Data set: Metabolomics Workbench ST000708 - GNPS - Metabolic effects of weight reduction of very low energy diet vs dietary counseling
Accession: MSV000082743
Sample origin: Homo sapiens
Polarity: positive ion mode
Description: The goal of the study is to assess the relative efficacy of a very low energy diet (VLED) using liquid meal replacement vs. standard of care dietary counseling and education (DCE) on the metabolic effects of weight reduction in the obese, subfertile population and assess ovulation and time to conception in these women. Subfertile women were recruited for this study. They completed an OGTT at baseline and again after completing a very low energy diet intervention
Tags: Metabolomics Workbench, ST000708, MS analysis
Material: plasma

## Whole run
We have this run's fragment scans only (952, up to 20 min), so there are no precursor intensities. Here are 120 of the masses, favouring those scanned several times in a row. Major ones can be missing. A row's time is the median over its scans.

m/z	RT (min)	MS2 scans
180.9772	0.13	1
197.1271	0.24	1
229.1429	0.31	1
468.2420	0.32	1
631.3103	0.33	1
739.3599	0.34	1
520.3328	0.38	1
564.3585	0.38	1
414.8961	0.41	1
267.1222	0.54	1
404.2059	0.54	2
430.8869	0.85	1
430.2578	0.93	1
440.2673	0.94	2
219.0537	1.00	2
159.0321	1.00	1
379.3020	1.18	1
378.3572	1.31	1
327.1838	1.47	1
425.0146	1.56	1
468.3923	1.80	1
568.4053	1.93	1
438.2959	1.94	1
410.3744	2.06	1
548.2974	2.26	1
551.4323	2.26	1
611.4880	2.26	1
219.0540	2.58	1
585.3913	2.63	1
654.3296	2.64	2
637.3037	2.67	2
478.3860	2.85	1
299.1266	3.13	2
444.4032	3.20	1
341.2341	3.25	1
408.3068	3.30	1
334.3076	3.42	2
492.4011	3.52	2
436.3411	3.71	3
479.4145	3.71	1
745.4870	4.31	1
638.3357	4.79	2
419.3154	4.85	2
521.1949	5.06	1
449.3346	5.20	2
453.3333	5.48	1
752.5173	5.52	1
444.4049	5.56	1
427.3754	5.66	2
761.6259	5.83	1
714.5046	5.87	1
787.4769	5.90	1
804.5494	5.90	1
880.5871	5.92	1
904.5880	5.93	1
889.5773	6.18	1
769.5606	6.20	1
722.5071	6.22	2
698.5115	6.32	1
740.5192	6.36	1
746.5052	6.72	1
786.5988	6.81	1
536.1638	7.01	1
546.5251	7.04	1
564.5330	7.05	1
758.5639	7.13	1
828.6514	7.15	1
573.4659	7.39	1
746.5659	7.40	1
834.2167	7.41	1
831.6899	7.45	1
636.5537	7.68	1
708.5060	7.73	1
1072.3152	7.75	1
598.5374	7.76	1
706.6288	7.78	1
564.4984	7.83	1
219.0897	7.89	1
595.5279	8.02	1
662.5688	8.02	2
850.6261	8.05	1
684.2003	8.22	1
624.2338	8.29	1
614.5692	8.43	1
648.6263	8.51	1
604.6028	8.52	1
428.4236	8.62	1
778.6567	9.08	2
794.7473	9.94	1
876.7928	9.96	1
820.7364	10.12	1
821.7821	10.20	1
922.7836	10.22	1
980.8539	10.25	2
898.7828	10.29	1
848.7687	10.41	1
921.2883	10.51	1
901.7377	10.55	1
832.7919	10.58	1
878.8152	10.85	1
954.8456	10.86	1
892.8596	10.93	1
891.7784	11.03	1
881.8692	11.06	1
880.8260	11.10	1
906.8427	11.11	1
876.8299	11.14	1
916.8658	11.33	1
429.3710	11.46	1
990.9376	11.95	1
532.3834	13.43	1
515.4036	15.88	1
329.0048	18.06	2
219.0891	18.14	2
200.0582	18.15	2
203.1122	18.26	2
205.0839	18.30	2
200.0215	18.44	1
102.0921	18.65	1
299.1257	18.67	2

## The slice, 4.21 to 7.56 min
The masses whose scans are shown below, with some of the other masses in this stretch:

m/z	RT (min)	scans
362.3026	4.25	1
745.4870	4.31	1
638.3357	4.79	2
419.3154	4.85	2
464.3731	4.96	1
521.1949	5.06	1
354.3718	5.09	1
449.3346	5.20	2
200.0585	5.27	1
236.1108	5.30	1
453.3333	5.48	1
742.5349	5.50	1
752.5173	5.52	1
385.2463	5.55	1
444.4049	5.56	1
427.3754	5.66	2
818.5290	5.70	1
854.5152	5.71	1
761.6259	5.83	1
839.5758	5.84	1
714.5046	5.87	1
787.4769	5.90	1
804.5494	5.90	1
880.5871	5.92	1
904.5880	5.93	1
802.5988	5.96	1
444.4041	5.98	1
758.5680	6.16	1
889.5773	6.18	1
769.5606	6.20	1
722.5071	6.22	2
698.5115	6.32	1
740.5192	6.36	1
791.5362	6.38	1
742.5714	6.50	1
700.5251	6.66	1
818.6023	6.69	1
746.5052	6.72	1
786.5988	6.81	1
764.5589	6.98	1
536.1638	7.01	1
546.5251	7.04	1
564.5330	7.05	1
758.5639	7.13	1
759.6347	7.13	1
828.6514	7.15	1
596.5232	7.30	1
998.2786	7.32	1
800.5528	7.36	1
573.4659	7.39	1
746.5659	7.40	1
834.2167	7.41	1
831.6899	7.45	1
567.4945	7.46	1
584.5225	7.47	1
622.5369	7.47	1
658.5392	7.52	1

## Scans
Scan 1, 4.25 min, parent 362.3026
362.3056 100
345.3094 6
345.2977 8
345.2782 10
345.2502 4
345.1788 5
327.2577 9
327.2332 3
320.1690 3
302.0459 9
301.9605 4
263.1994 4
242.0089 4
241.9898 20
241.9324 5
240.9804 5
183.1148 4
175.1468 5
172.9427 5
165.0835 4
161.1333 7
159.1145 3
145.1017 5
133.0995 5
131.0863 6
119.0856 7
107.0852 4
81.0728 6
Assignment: Small ions: 119.0856 C9H11+, 107.0852 C8H11+.

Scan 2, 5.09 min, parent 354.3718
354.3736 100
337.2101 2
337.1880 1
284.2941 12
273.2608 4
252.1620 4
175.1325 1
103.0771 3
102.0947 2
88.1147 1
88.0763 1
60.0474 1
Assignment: Ion C23H48NO+, likely [M+H]+ of C23H47NO; structure open.

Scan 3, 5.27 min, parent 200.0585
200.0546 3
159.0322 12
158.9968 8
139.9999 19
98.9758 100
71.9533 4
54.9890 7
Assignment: Likely calcium adduct ion: CaC7H14NO3+.

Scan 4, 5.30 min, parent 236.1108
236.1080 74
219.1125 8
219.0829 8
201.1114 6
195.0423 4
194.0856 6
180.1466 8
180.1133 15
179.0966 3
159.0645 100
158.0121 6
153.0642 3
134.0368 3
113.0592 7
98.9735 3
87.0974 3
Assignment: Candidate ion formulas, none certain: C9H18NO6+ 0.12.

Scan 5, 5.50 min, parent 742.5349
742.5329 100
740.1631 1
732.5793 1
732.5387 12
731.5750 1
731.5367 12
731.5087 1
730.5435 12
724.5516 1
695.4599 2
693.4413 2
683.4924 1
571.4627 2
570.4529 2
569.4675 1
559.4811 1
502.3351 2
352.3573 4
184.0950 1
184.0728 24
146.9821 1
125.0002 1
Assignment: Ion formula probably C41H77NO8P+.

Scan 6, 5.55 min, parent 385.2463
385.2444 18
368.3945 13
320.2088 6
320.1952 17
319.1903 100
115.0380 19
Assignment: Candidate ion formulas, none certain: C23H33N2O3+ 0.30. Small ions: 115.0380 C5H7O3+.

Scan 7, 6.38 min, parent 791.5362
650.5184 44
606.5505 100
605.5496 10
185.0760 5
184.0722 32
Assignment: Ion formula probably C45H77NO8P+. What was isolated is the M+1 isotope of that ion.

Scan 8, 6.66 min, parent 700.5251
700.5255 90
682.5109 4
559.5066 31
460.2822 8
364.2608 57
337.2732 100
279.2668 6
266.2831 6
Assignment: Tentatively the lipid PE O-34:3 (C39H74NO7P, [M+H]+).
Fragment ions:
- 266.2831 C18H36N+
- 279.2668 C19H35O+
- 337.2732 C21H37O3+
- 460.2822 C23H43NO6P+
- 559.5066 C37H67O3+ (loss of C2H8NO4P)
- 700.5255 C39H75NO7P+ precursor

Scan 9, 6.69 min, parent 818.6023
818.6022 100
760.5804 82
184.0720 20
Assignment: Ion formula probably C48H85NO7P+. A better scan would help confirm this.

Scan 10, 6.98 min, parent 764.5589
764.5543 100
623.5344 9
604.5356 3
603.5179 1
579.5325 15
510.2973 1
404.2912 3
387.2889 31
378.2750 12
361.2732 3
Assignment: Ion C44H79NO7P+, likely [M+H]+ of C44H78NO7P; structure open. Likely class: Glycerophospholipids.
Fragment ions:
- 361.2732 C23H37O3+
- 378.2750 C19H41NO4P+
- 387.2889 C25H39O3+
- 404.2912 C21H43NO4P+
- 579.5325 C37H71O4+ (loss of C7H8NO3P)
- 764.5543 C44H79NO7P+ precursor

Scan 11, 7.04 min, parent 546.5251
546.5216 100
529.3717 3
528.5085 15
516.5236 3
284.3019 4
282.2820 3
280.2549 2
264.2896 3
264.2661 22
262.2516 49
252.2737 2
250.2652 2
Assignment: Ion formula probably C36H68NO2+. Another ion of the same compound would help confirm this.
Fragment ions:
- 262.2516 C18H32N+
- 546.5216 C36H68NO2+ precursor

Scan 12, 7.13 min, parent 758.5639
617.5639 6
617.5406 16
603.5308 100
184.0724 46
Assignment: Composition C42H81NO8P+; not identified further. Likely class: Glycerophospholipids.
Fragment ions:
- 184.0724 C5H15NO4P+
- 603.5308 C39H71O4+ (loss of C3H10NO4P)

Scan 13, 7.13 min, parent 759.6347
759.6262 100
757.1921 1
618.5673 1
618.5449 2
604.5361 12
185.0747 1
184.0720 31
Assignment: Lipid: SM 38:1;O2 (C43H87N2O6P, [M+H]+).
Fragment ions:
- 184.0720 C5H15NO4P+
- 759.6262 C43H88N2O6P+ precursor

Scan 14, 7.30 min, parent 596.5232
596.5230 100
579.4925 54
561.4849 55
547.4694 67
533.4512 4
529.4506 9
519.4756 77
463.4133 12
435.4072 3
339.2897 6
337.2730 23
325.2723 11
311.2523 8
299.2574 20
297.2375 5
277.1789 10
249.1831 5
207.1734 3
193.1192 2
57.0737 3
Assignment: DG 33:2, C36H66O5, [M+NH4]+; diacylglycerol by its class-specific fragments.
Fragment ions:
- 249.1831 C16H25O2+
- 277.1789 C17H25O3+
- 299.2574 C18H35O3+
- 325.2723 C20H37O3+
- 337.2730 C21H37O3+
- 339.2897 C21H39O3+
- 463.4133 C30H55O3+ (loss of C6H15NO2)
- 519.4756 C34H63O3+ (loss of C2H7NO2)
- 547.4694 C35H63O4+
- 561.4849 C36H65O4+ (loss of H2O + NH3)
- 596.5230 C36H70NO5+ precursor

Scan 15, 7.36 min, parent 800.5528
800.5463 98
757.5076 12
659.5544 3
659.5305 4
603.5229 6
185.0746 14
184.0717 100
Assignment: Ion formula probably C45H80NNaO7P+. Another ion of the same compound would help confirm this.

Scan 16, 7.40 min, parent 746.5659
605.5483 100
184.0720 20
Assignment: Composition C41H81NO8P+; not identified further. Likely class: Glycerophospholipids.
Fragment ions:
- 184.0720 C5H15NO4P+
- 605.5483 C39H73O4+ (loss of C2H8NO4P)

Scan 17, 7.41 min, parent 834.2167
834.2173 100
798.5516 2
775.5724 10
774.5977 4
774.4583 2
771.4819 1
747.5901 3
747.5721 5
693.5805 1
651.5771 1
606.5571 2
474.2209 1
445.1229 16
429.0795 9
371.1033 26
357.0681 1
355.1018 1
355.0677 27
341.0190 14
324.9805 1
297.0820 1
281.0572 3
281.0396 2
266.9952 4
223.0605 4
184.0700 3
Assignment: Reads as siloxane background ion.

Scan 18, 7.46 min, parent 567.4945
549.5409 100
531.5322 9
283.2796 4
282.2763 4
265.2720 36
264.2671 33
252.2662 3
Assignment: Composition C35H67O5+; not identified further. Some main peaks are unassigned, so the spectrum may be mixed.

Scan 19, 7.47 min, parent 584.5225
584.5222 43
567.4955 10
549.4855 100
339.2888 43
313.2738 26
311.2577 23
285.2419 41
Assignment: Lipid: DG 32:1 (C35H66O5, [M+NH4]+).
Fragment ions:
- 285.2419 C17H33O3+
- 311.2577 C19H35O3+
- 313.2738 C19H37O3+
- 339.2888 C21H39O3+
- 549.4855 C35H65O4+ (loss of H2O + NH3)
- 567.4955 C35H67O5+ (loss of NH3)
- 584.5222 C35H70NO5+ precursor

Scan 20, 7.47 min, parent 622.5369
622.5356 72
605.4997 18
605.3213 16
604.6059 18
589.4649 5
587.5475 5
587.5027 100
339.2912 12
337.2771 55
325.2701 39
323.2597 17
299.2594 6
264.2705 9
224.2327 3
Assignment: Composition C38H72NO5+; not identified further. Likely class: Glycerolipids. A better scan would help confirm this.
Fragment ions:
- 323.2597 C23H33N+•
- 337.2771 C24H35N+•
- 339.2912 C24H37N+•
- 587.5027 C38H67O4+ (loss of H2O + NH3)
- 622.5356 C38H72NO5+ precursor

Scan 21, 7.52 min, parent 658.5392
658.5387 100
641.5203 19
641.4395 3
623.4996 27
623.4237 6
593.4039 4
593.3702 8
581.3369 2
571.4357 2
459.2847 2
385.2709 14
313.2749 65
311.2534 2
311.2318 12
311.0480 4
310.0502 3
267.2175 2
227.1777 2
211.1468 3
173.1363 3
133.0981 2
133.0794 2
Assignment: Composition C41H72NO5+; not identified further. Likely class: Glycerolipids.
Fragment ions:
- 211.1468 C16H19+
- 313.2749 C22H35N+•
- 385.2709 C25H37O3+
- 623.4996 C41H67O4+ (loss of H2O + NH3)
- 658.5387 C41H72NO5+ precursor

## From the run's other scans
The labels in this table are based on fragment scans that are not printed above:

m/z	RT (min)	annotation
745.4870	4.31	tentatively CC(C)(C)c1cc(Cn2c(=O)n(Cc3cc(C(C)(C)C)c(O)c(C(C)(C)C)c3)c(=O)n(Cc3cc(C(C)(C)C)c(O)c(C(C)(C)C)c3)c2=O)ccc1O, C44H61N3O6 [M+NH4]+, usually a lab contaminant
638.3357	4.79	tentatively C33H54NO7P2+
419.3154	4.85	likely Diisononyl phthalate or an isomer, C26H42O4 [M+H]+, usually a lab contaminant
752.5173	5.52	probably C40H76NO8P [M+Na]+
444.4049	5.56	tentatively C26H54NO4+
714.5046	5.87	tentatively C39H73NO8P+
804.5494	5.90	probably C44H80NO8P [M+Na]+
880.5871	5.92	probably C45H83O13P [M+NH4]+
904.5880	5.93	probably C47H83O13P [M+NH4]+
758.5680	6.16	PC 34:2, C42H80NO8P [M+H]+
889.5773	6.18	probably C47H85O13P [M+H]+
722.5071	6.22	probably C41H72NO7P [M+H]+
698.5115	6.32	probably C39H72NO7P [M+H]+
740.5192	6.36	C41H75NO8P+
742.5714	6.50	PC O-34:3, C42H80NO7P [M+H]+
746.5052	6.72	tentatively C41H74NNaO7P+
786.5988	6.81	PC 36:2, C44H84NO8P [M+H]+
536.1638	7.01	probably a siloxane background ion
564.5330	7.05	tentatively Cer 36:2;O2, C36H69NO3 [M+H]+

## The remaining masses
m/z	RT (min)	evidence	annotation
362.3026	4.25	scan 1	unassigned
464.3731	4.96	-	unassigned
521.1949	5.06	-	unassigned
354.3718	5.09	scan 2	probably C23H47NO [M+H]+
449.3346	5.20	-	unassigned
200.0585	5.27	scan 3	probably a calcium adduct ion
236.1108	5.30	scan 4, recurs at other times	unassigned (perhaps background, or a peak's tail)
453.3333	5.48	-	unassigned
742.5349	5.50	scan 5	tentatively C41H77NO8P+
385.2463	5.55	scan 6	unassigned
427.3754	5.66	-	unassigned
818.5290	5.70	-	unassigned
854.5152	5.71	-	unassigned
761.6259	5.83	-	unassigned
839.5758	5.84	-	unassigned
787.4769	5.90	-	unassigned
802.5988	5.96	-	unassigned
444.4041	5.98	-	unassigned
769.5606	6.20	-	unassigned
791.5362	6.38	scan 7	perhaps an isotope peak of C45H77NO8P+
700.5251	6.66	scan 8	tentatively PE O-34:3, C39H74NO7P [M+H]+
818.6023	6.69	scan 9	tentatively C48H85NO7P+
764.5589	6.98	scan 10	probably C44H78NO7P [M+H]+
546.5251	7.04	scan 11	tentatively C36H68NO2+
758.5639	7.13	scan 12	C42H81NO8P+
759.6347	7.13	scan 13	SM 38:1;O2, C43H87N2O6P [M+H]+
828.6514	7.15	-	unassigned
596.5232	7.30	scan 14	DG 33:2, C36H66O5 [M+NH4]+
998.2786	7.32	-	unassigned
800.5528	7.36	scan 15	tentatively C45H80NNaO7P+
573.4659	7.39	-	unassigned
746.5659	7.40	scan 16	C41H81NO8P+
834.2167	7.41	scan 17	probably a siloxane background ion
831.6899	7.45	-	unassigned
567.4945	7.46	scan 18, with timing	probably [M+H]+ of the molecule that gives 584.5225 (DG 32:1)
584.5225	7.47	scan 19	DG 32:1, C35H66O5 [M+NH4]+
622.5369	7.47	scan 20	probably C38H72NO5+
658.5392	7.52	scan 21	C41H72NO5+

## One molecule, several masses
- At 7.47 min, 2 masses probably come from one molecule, DG 32:1 (C35H66O5): 584.5225 [M+NH4]+ and 567.4945 [M+H]+.